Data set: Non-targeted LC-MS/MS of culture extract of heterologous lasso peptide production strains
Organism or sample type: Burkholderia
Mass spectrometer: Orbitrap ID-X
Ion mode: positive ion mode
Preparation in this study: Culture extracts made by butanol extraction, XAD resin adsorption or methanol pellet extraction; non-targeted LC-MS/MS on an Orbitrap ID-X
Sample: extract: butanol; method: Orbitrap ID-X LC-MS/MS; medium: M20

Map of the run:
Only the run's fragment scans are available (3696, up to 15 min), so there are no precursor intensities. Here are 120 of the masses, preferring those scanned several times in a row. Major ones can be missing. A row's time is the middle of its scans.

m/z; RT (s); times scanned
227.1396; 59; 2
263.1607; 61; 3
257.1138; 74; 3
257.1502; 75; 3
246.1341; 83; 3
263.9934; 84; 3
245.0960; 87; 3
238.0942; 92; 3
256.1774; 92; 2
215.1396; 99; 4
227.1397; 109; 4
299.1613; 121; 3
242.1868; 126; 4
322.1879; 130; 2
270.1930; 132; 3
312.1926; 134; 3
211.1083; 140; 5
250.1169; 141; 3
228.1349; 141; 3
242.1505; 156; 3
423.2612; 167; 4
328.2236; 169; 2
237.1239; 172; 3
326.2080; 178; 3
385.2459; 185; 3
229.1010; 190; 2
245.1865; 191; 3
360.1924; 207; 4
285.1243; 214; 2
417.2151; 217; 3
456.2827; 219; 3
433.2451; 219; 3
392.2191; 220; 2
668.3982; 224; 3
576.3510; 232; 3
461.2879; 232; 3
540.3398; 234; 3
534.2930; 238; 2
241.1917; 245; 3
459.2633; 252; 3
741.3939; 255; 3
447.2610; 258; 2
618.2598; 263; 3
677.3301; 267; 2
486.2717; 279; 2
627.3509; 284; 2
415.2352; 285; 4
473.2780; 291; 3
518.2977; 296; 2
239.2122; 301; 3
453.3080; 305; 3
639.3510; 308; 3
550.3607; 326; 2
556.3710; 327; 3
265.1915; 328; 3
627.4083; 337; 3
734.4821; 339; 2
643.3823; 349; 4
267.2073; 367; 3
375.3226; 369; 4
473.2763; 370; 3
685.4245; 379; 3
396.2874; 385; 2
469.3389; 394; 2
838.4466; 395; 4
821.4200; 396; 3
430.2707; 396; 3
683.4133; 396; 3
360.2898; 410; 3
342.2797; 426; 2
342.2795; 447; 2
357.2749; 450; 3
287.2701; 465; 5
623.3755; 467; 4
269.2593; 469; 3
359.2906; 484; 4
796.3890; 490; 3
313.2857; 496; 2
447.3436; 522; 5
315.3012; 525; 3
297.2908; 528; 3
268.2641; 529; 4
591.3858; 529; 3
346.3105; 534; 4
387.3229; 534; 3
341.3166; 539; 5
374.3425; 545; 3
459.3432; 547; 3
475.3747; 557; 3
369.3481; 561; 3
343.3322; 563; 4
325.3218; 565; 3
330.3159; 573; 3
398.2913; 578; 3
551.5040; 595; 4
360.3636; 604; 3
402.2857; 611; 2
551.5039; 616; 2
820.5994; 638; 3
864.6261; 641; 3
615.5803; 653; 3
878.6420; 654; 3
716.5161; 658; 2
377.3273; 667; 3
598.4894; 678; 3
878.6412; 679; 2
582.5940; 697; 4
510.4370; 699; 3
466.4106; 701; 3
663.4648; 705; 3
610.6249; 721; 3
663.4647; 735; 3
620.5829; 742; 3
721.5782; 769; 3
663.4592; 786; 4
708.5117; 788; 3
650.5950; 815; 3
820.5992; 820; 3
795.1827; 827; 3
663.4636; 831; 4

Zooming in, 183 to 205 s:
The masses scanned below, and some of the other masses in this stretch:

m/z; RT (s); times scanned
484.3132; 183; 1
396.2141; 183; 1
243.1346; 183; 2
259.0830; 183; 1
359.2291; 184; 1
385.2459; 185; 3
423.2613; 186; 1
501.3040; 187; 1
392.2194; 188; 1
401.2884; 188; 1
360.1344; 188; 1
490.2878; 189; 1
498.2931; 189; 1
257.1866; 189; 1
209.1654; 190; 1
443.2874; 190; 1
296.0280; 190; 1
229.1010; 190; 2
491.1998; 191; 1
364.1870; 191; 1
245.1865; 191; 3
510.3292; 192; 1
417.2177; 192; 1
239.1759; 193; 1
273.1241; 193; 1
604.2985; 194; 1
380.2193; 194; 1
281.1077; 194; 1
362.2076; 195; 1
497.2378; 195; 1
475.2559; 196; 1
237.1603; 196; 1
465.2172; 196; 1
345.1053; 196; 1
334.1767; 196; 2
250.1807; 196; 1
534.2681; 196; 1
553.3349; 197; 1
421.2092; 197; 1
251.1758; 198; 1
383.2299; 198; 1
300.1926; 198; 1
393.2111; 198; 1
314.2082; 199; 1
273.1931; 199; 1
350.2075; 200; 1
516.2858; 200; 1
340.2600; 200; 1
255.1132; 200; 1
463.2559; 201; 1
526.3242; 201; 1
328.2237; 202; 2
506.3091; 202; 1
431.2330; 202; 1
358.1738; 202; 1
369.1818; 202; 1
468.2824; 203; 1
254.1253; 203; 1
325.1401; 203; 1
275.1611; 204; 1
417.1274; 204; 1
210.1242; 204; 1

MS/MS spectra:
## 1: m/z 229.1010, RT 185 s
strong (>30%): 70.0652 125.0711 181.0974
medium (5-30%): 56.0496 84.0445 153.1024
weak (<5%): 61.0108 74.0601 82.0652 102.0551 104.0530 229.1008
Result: Ion formula C10H17N2O2S+; adduct and structure open. (p = 1.00).
Assigned peaks:
- m/z 229.1008 C10H17N2O2S+ precursor
- m/z 181.0974 C9H13N2O2+
- m/z 153.1024 C8H13N2O+
- m/z 125.0711 C6H9N2O+
- m/z 102.0551 C4H8NO2+
- m/z 84.0445 C4H6NO+
- m/z 74.0601 C3H8NO+
- m/z 70.0652 C4H8N+
- m/z 56.0496 C3H6N+

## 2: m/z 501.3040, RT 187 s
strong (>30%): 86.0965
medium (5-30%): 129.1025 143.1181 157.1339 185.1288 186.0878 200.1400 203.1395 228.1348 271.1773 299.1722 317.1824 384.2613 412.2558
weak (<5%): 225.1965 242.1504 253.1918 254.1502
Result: Likely formula C22H40N6O7 ([M+H]+, ion C22H41N6O7+). (p = 0.96).
Assigned peaks:
- m/z 412.2558 C19H34N5O5+
- m/z 384.2613 C18H34N5O4+
- m/z 317.1824 C13H25N4O5+
- m/z 299.1722 C13H23N4O4+
- m/z 271.1773 C12H23N4O3+
- m/z 253.1918 C14H25N2O2+
- m/z 242.1504 C11H20N3O3+
- m/z 228.1348 C10H18N3O3+
- m/z 225.1965 C13H25N2O+
- m/z 203.1395 C9H19N2O3+
- m/z 200.1400 C9H18N3O2+
- m/z 186.0878 C7H12N3O3+
- m/z 185.1288 C9H17N2O2+
- m/z 157.1339 C8H17N2O+
- m/z 143.1181 C7H15N2O+
- m/z 129.1025 C6H13N2O+
- m/z 86.0965 C5H12N+

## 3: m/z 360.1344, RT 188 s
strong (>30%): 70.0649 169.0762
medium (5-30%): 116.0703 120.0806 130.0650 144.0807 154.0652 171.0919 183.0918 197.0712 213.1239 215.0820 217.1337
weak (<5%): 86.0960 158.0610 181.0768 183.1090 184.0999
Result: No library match. Ranked ion formulas (unconfirmed): C13H22N5O5S+, score 0.10. Small ions: 171.0919 C11H11N2+, 144.0807 C10H10N+, 130.0650 C9H8N+, 120.0806 C8H10N+, 116.0703 C5H10NO2+, 70.0649 C4H8N+. Commonly read as 120.0806 (phenylalanine immonium), 70.0649 (proline immonium), though other structures fit.

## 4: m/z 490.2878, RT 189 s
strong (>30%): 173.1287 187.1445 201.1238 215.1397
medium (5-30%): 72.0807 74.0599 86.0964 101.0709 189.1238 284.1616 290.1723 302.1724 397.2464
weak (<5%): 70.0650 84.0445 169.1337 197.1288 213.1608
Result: Likely formula C21H39N5O8 ([M+H]+, ion C21H40N5O8+). (p = 1.00).
Assigned peaks:
- m/z 397.2464 C19H33N4O5+
- m/z 215.1397 C10H19N2O3+
- m/z 201.1238 C9H17N2O3+
- m/z 197.1288 C10H17N2O2+
- m/z 189.1238 C8H17N2O3+
- m/z 187.1445 C9H19N2O2+
- m/z 173.1287 C8H17N2O2+
- m/z 101.0709 C4H9N2O+
- m/z 86.0964 C5H12N+
- m/z 74.0599 C3H8NO+
- m/z 72.0807 C4H10N+

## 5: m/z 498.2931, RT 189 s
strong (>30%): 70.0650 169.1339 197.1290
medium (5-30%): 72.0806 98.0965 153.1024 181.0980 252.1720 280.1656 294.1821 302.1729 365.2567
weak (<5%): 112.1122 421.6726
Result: Likely formula C23H39N5O7 ([M+H]+, ion C23H40N5O7+). (p = 0.97). Class: Polypeptides.
Assigned peaks:
- m/z 294.1821 C15H24N3O3+
- m/z 280.1656 C14H22N3O3+
- m/z 197.1290 C10H17N2O2+
- m/z 181.0980 C9H13N2O2+
- m/z 169.1339 C9H17N2O+
- m/z 153.1024 C8H13N2O+
- m/z 98.0965 C6H12N+
- m/z 72.0806 C4H10N+
- m/z 70.0650 C4H8N+

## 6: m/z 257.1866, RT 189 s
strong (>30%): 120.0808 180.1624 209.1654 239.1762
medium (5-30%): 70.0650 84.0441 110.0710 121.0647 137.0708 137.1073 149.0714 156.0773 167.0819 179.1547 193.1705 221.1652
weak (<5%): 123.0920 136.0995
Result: Likely formula C13H24N2O3 ([M+H]+, ion C13H25N2O3+). (p = 0.91).
Assigned peaks:
- m/z 239.1762 C13H23N2O2+
- m/z 221.1652 C13H21N2O+
- m/z 209.1654 C12H21N2O+
- m/z 193.1705 C12H21N2+
- m/z 179.1547 C11H19N2+
- m/z 137.1073 C8H13N2+
- m/z 137.0708 C7H9N2O+
- m/z 123.0920 C7H11N2+
- m/z 121.0647 C8H9O+
- m/z 120.0808 C8H10N+
- m/z 84.0441 C4H6NO+
- m/z 70.0650 C4H8N+

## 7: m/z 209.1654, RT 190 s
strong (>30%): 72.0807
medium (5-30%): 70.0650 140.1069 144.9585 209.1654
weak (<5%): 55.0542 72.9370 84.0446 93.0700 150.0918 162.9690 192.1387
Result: Ion formula C12H21N2O+; adduct and structure open. (p = 0.99).
Assigned peaks:
- m/z 209.1654 C12H21N2O+ precursor
- m/z 140.1069 C8H14NO+
- m/z 72.0807 C4H10N+
- m/z 70.0650 C4H8N+

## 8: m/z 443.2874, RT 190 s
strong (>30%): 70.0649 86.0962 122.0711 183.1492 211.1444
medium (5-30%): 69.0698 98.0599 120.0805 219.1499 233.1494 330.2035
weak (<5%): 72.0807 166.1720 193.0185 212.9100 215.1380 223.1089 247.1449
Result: Likely formula C21H38N4O6 ([M+H]+, ion C21H39N4O6+). (p = 0.95).
Chance of each structure for C21H38N4O6 [M+H]+:
- CCC(C)C(N)C(=O)N1CCCC1C(=O)NC(C(=O)NC(C(=O)O)C(C)O)C(C)CC (in silico) (6%)
- CCC(C)C(N)C(=O)N1CCCC1C(=O)NC(CC(C)C)C(=O)NC(C(=O)O)C(C)O (in silico) (4%)
- something else (90%)
Assigned peaks:
- m/z 233.1494 C10H21N2O4+
- m/z 219.1499 C13H19N2O+
- m/z 211.1444 C11H19N2O2+
- m/z 183.1492 C10H19N2O+
- m/z 122.0711 C6H8N3+
- m/z 120.0805 C8H10N+
- m/z 98.0599 C5H8NO+
- m/z 86.0962 C5H12N+
- m/z 70.0649 C4H8N+
- m/z 69.0698 C5H9+

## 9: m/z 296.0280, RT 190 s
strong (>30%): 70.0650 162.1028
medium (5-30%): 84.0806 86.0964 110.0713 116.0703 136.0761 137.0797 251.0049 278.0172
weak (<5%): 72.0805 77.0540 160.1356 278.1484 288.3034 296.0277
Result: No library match. No confident formula. Losses from the precursor: H2O to 278.0172. Small ions: 116.0703 C5H10NO2+, 110.0713 C5H8N3+, 86.0964 C5H12N+, 84.0806 C5H10N+, 70.0650 C4H8N+. Commonly read as 70.0650 (proline immonium), though other structures fit.

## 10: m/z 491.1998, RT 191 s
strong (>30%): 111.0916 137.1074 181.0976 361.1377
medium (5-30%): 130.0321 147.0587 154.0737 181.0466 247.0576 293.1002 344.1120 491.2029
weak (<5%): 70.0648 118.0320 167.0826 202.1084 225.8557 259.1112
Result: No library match. No confident formula. Small ions: 137.1074 C8H13N2+, 111.0916 C6H11N2+.

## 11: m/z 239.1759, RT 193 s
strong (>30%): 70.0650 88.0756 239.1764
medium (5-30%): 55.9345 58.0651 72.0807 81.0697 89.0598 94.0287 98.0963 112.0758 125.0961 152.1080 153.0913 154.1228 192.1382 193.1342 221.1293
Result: Ion formula C13H23N2O2+; adduct and structure open. This ion alone may not settle the call. (p = 0.94).
Assigned peaks:
- m/z 239.1764 C13H23N2O2+ precursor
- m/z 193.1342 C11H17N2O+
- m/z 192.1382 C12H18NO+
- m/z 154.1228 C9H16NO+
- m/z 153.0913 C9H13O2+
- m/z 152.1080 C9H14NO+
- m/z 125.0961 C8H13O+
- m/z 112.0758 C6H10NO+
- m/z 98.0963 C6H12N+
- m/z 94.0287 C5H4NO+
- m/z 88.0756 C4H10NO+
- m/z 81.0697 C6H9+
- m/z 72.0807 C4H10N+
- m/z 70.0650 C4H8N+
- m/z 58.0651 C3H8N+

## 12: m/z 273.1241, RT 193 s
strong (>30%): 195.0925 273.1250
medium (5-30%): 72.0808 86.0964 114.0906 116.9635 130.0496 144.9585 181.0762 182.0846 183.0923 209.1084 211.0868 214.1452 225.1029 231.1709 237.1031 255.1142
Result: Likely formula C15H16N2O3 ([M+H]+, ion C15H17N2O3+). (p = 0.92).
Chance of each structure for C15H16N2O3 [M+H]+:
- OCC(O)C(O)Cc1nccc2c1[nH]c1ccccc12 (in silico) (19%)
- 4-(9H-Pyrido[3,4-b]indol-1-yl)-1,2,4-butanetriol, OCC(O)CC(O)c1nccc2c1[nH]c1ccccc12 (4%)
- something else (77%)
Assigned peaks:
- m/z 273.1250 C15H17N2O3+ precursor
- m/z 237.1031 C15H13N2O+
- m/z 225.1029 C14H13N2O+
- m/z 211.0868 C13H11N2O+
- m/z 195.0925 C13H11N2+
- m/z 183.0923 C12H11N2+
- m/z 182.0846 C12H10N2+•
- m/z 181.0762 C12H9N2+
- m/z 130.0496 C5H8NO3+
- m/z 114.0906 C6H12NO+
- m/z 86.0964 C5H12N+
- m/z 72.0808 C4H10N+

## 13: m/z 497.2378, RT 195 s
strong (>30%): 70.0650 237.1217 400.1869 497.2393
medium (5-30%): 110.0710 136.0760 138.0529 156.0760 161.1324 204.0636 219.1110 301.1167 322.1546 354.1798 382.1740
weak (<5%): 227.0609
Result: Likely formula C24H34N4O6 ([M+Na]+, ion C24H34N4NaO6+). This ion alone may not settle the call. (p = 0.93).
Assigned peaks:
- m/z 497.2393 C24H34N4NaO6+ precursor
- m/z 400.1869 C21H26N3O5+
- m/z 382.1740 C19H25N3NaO4+
- m/z 322.1546 C19H20N3O2+
- m/z 301.1167 C14H18N2NaO4+
- m/z 237.1217 C10H18N2NaO3+
- m/z 219.1110 C10H16N2NaO2+
- m/z 204.0636 C9H11NNaO3+
- m/z 161.1324 C12H17+
- m/z 156.0760 C6H10N3O2+
- m/z 138.0529 C5H9NNaO2+
- m/z 136.0760 C8H10NO+
- m/z 110.0710 C5H8N3+
- m/z 70.0650 C4H8N+

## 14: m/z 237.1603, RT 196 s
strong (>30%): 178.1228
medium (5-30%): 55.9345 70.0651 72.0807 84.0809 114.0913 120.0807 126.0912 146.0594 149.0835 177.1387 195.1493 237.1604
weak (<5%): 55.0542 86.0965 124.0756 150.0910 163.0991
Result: Ion formula C13H21N2O2+; adduct and structure open. (p = 0.99).
Assigned peaks:
- m/z 237.1604 C13H21N2O2+ precursor
- m/z 195.1493 C11H19N2O+
- m/z 178.1228 C11H16NO+
- m/z 177.1387 C11H17N2+
- m/z 150.0910 C9H12NO+
- m/z 149.0835 C9H11NO+•
- m/z 126.0912 C7H12NO+
- m/z 120.0807 C8H10N+
- m/z 114.0913 C6H12NO+
- m/z 84.0809 C5H10N+
- m/z 72.0807 C4H10N+
- m/z 70.0651 C4H8N+

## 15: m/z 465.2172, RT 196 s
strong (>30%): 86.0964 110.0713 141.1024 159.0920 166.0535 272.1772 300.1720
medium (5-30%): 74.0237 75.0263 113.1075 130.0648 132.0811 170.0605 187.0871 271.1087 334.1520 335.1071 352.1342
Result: Likely formula C22H32N4O5S ([M+H]+, ion C22H33N4O5S+). (p = 0.99). Class: Polypeptides.
Chance of each structure for C22H32N4O5S [M+H]+:
- CCC(C)C(N)C(=O)NC(Cc1c[nH]c2ccccc12)C(=O)NC(CCS(C)=O)C(=O)O (in silico) (18%)
- something else (82%)
Assigned peaks:
- m/z 335.1071 C16H19N2O4S+
- m/z 272.1772 C18H24O2+•
- m/z 271.1087 C15H15N2O3+
- m/z 187.0871 C11H11N2O+
- m/z 170.0605 C11H8NO+
- m/z 166.0535 C5H12NO3S+
- m/z 159.0920 C10H11N2+
- m/z 141.1024 C7H13N2O+
- m/z 132.0811 C9H10N+
- m/z 130.0648 C9H8N+
- m/z 113.1075 C6H13N2+
- m/z 110.0713 C5H8N3+
- m/z 86.0964 C5H12N+
- m/z 75.0263 C3H7S+
- m/z 74.0237 C2H4NO2+

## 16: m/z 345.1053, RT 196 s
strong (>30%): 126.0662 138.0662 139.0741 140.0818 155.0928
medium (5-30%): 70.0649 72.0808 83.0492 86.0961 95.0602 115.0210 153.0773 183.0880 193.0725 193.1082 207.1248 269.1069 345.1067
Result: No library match. Ranked ion formulas (unconfirmed): C12H17N4O8+, score 0.43. Small ions: 155.0928 C6H11N4O+, 140.0818 C6H10N3O+, 138.0662 C6H8N3O+, 126.0662 C5H8N3O+, 95.0602 C5H7N2+, 86.0961 C5H12N+, 83.0492 C5H7O+, 72.0808 C4H10N+, 70.0649 C4H8N+.

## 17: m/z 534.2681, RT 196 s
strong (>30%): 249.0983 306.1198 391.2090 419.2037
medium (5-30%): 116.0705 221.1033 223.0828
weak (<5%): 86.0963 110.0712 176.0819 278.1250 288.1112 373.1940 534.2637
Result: Likely formula C24H35N7O7 ([M+H]+, ion C24H36N7O7+). (p = 0.99). Class: Polypeptides.
Chance of each structure for C24H35N7O7 [M+H]+:
- CCC(C)C(NC(=O)CNC(=O)C(Cc1cnc[nH]1)NC(=O)C1CCC(=O)N1)C(=O)N1CCCC1C(=O)O (in silico) (7%)
- CC(C)CC(NC(=O)CNC(=O)C(Cc1cnc[nH]1)NC(=O)C1CCC(=O)N1)C(=O)N1CCCC1C(=O)O (in silico) (3%)
- something else (90%)
Assigned peaks:
- m/z 534.2637 C24H36N7O7+ precursor
- m/z 419.2037 C19H27N6O5+
- m/z 391.2090 C18H27N6O4+
- m/z 306.1198 C13H16N5O4+
- m/z 278.1250 C12H16N5O3+
- m/z 249.0983 C11H13N4O3+
- m/z 223.0828 C9H11N4O3+
- m/z 221.1033 C10H13N4O2+
- m/z 116.0705 C5H10NO2+
- m/z 110.0712 C5H8N3+

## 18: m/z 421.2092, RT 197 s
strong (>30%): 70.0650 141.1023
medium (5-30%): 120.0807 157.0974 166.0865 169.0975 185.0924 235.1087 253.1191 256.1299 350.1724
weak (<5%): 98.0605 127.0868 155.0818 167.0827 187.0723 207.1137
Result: Likely formula C20H28N4O6 ([M+H]+, ion C20H29N4O6+). (p = 0.99). Class: Polypeptides.
Chance of each structure for C20H28N4O6 [M+H]+:
- CC(N)C(=O)N1CCCC1C(=O)NC(CO)C(=O)NC(Cc1ccccc1)C(=O)O (in silico) (22%)
- something else (78%)
Assigned peaks:
- m/z 256.1299 C11H18N3O4+
- m/z 253.1191 C12H17N2O4+
- m/z 235.1087 C12H15N2O3+
- m/z 185.0924 C8H13N2O3+
- m/z 169.0975 C8H13N2O2+
- m/z 166.0865 C9H12NO2+
- m/z 157.0974 C7H13N2O2+
- m/z 141.1023 C7H13N2O+
- m/z 127.0868 C6H11N2O+
- m/z 120.0807 C8H10N+
- m/z 70.0650 C4H8N+

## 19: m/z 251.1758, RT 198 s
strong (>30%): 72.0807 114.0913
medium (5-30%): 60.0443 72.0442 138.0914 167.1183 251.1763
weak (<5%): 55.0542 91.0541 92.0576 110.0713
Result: Likely formula C14H22N2O2 ([M+H]+, ion C14H23N2O2+). (p = 0.74).
Assigned peaks:
- m/z 251.1763 C14H23N2O2+ precursor
- m/z 167.1183 C9H15N2O+
- m/z 138.0914 C8H12NO+
- m/z 114.0913 C6H12NO+
- m/z 72.0807 C4H10N+
- m/z 72.0442 C3H6NO+
- m/z 60.0443 C2H6NO+
- m/z 55.0542 C4H7+

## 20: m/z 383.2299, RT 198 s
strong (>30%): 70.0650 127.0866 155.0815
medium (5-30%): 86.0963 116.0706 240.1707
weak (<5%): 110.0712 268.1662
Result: Likely formula C18H30N4O5 ([M+H]+, ion C18H31N4O5+). (p = 0.97). Class: Polypeptides.
Chance of each structure for C18H30N4O5 [M+H]+:
- CC(C)CC(NC(=O)C1CCCN1C(=O)C1CCCN1C(=O)CN)C(=O)O (in silico) (10%)
- CCC(C)C(NC(=O)C1CCCN1C(=O)C1CCCN1C(=O)CN)C(=O)O (in silico) (6%)
- something else (84%)
Assigned peaks:
- m/z 268.1662 C13H22N3O3+
- m/z 240.1707 C12H22N3O2+
- m/z 155.0815 C7H11N2O2+
- m/z 127.0866 C6H11N2O+
- m/z 116.0706 C5H10NO2+
- m/z 86.0963 C5H12N+
- m/z 70.0650 C4H8N+

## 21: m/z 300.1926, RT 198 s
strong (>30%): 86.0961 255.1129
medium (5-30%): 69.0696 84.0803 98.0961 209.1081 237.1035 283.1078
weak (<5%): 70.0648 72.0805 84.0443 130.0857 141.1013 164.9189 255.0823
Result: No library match. No confident formula. Small ions: 98.0961 C6H12N+, 86.0961 C5H12N+, 84.0803 C5H10N+, 69.0696 C5H9+. Commonly read as 86.0961 (leucine or isoleucine immonium), though other structures fit.

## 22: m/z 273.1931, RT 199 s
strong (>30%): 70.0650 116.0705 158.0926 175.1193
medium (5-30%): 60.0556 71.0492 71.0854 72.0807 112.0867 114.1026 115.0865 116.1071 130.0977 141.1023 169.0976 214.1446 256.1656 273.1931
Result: Neutral formula C12H24N4O3 ([M+H]+); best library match Arg-C6:0, SMILES CCCCCC(=O)NC(CCCNC(=N)N)C(=O)O.
Assigned peaks:
- m/z 273.1931 C12H25N4O3+ precursor
- m/z 256.1656 C12H22N3O3+
- m/z 214.1446 C11H20NO3+ from *CCCC(NC(=O)CCCCC)C(=O)O
- m/z 175.1193 C6H15N4O2+ from *NC(CCCNC(=N)N)C(=O)O
- m/z 158.0926 C6H12N3O2+ from *C(CCCNC(=N)N)C(=O)O
- m/z 130.0977 C5H12N3O+
- m/z 116.1071 C6H14NO+ from *NC(=O)CCCCC
- m/z 116.0705 C5H10NO2+
- m/z 115.0865 C5H11N2O+
- m/z 114.1026 C5H12N3+
- m/z 112.0867 C5H10N3+
- m/z 72.0807 C4H10N+
- m/z 71.0854 C5H11+ from *CCCCC
- m/z 71.0492 C4H7O+
- m/z 70.0650 C4H8N+

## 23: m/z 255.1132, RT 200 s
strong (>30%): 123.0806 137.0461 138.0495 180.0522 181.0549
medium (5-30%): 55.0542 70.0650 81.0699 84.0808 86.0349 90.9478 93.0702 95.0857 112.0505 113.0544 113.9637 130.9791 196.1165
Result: Best ion formula, uncertain: C15H15N2O2+.

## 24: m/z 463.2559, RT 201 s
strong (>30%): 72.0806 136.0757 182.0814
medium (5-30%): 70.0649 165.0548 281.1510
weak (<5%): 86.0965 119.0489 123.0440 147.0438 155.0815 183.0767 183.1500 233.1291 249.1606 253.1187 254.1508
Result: Best ion formula, uncertain: C23H35N4O6+. (p = 0.62).
Assigned peaks:
- m/z 281.1510 C14H21N2O4+
- m/z 182.0814 C9H12NO3+
- m/z 165.0548 C9H9O3+
- m/z 147.0438 C9H7O2+
- m/z 136.0757 C8H10NO+
- m/z 123.0440 C7H7O2+
- m/z 72.0806 C4H10N+
- m/z 70.0649 C4H8N+

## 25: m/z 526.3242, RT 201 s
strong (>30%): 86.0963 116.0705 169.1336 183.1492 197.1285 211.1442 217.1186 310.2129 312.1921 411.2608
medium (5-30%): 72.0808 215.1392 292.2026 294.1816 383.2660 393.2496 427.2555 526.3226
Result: Likely formula C25H43N5O7 ([M+H]+, ion C25H44N5O7+). (p = 0.99). Class: Polypeptides.
Assigned peaks:
- m/z 526.3226 C25H44N5O7+ precursor
- m/z 427.2555 C20H35N4O6+
- m/z 411.2608 C20H35N4O5+
- m/z 393.2496 C20H33N4O4+
- m/z 383.2660 C19H35N4O4+
- m/z 312.1921 C15H26N3O4+
- m/z 310.2129 C16H28N3O3+
- m/z 294.1816 C15H24N3O3+
- m/z 292.2026 C16H26N3O2+
- m/z 217.1186 C9H17N2O4+
- m/z 215.1392 C10H19N2O3+
- m/z 211.1442 C11H19N2O2+
- m/z 197.1285 C10H17N2O2+
- m/z 183.1492 C10H19N2O+
- m/z 169.1336 C9H17N2O+
- m/z 116.0705 C5H10NO2+
- m/z 86.0963 C5H12N+
- m/z 72.0808 C4H10N+

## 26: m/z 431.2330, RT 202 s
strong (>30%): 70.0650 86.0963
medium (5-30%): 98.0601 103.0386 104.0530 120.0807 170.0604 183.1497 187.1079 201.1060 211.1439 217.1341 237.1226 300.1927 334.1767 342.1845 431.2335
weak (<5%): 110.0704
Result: Likely formula C19H34N4O5S ([M+H]+, ion C19H35N4O5S+). (p = 0.93).
Chance of each structure for C19H34N4O5S [M+H]+:
- CSCCC(N)C(=O)N1CCCC1C(=O)NC(CC(C)C)C(=O)NC(C)C(=O)O (in silico) (6%)
- CCC(C)C(NC(=O)C1CCCN1C(=O)C(N)CCSC)C(=O)NC(C)C(=O)O (in silico) (4%)
- something else (90%)
Assigned peaks:
- m/z 431.2335 C19H35N4O5S+ precursor
- m/z 342.1845 C16H28N3O3S+
- m/z 334.1767 C17H24N3O4+
- m/z 300.1927 C14H26N3O4+
- m/z 237.1226 C12H17N2O3+
- m/z 217.1341 C13H17N2O+
- m/z 211.1439 C11H19N2O2+
- m/z 201.1060 C9H17N2OS+
- m/z 187.1079 C8H15N2O3+
- m/z 183.1497 C10H19N2O+
- m/z 120.0807 C8H10N+
- m/z 110.0704 C5H8N3+
- m/z 104.0530 C4H10NS+
- m/z 103.0386 C4H7O3+
- m/z 98.0601 C5H8NO+
- m/z 86.0963 C5H12N+
- m/z 70.0650 C4H8N+

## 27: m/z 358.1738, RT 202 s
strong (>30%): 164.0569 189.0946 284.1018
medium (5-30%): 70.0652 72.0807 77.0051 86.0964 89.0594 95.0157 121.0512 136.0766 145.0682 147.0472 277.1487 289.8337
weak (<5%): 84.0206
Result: Best ion formula, uncertain: C17H25N3NaO4+. This ion alone may not settle the call.

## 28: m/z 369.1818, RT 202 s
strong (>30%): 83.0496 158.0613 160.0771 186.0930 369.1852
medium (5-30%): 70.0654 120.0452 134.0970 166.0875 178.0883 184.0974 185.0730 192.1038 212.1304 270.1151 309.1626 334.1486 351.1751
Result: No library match. No confident formula. Small ions: 134.0970 C9H12N+, 83.0496 C5H7O+, 70.0654 C4H8N+.

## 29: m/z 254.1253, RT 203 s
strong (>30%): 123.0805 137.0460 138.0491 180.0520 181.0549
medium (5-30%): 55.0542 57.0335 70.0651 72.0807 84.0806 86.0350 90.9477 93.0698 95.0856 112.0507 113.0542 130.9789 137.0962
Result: Best ion formula, uncertain: C10H16N5O3+. (p = 0.69).
Assigned peaks:
- m/z 180.0520 C6H6N5O2+
- m/z 137.0460 C5H5N4O+
- m/z 112.0507 C4H6N3O+
- m/z 95.0856 C7H11+
- m/z 93.0698 C7H9+
- m/z 84.0806 C5H10N+
- m/z 72.0807 C4H10N+
- m/z 70.0651 C4H8N+
- m/z 57.0335 C3H5O+
- m/z 55.0542 C4H7+

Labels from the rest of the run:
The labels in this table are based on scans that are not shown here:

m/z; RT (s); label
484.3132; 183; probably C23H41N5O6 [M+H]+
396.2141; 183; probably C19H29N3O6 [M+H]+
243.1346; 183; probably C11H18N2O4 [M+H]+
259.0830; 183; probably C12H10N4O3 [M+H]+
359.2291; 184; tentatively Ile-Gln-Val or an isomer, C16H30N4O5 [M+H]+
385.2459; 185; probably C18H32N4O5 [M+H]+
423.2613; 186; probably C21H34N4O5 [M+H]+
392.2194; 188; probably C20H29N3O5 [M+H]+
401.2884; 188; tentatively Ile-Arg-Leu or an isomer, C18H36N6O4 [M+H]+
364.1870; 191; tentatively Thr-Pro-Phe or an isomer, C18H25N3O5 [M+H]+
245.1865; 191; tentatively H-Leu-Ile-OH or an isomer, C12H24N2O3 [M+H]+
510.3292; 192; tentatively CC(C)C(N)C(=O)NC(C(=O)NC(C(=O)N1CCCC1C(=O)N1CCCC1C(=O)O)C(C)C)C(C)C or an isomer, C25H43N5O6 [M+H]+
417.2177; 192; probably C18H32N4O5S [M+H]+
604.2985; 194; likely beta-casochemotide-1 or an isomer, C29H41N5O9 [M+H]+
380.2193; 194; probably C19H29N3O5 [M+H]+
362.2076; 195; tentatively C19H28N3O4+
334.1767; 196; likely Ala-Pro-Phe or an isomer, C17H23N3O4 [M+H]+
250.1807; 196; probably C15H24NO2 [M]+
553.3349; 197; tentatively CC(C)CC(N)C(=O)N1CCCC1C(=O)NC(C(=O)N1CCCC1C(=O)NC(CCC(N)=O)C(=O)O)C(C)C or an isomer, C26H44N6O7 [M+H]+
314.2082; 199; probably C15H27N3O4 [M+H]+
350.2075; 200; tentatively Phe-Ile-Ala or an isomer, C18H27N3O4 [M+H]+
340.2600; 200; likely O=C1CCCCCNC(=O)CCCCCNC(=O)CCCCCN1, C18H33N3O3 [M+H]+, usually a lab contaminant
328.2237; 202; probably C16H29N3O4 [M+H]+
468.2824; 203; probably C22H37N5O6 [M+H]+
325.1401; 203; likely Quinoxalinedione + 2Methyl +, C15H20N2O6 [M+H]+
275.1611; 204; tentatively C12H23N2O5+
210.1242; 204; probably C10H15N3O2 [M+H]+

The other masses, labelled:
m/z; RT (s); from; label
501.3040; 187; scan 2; probably C22H40N6O7 [M+H]+
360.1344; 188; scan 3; unlabelled
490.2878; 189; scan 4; probably C21H39N5O8 [M+H]+
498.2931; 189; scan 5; probably C23H39N5O7 [M+H]+
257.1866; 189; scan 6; probably C13H24N2O3 [M+H]+
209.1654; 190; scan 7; C12H21N2O+
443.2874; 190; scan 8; probably C21H38N4O6 [M+H]+
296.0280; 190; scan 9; unlabelled
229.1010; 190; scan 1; C10H17N2O2S+
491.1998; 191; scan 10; unlabelled
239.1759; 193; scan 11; probably C13H23N2O2+
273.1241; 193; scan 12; probably C15H16N2O3 [M+H]+
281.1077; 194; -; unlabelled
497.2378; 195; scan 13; probably C24H34N4O6 [M+Na]+
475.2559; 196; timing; probably [M+H]+ of the molecule that gives 497.2378 (C24H34N4O6)
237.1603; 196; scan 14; C13H21N2O2+
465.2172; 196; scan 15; probably C22H32N4O5S [M+H]+
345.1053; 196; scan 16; unlabelled
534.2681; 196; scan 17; probably C24H35N7O7 [M+H]+
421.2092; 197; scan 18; probably C20H28N4O6 [M+H]+
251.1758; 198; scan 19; probably C14H22N2O2 [M+H]+
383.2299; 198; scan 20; probably C18H30N4O5 [M+H]+
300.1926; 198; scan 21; unlabelled
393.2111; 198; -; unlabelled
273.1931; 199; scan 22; putatively Arg-C6:0, C12H24N4O3 [M+H]+
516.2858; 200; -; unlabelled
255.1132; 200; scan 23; tentatively C15H15N2O2+
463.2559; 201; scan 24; tentatively C23H35N4O6+
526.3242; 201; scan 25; probably C25H43N5O7 [M+H]+
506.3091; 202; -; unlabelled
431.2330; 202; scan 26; probably C19H34N4O5S [M+H]+
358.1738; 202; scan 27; tentatively C17H25N3NaO4+
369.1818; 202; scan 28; unlabelled
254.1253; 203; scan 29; tentatively C10H16N5O3+
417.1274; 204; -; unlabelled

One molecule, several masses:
- At 195 s, 2 masses probably come from one molecule, C24H34N4O6: 497.2378 [M+Na]+ and 475.2559 [M+H]+.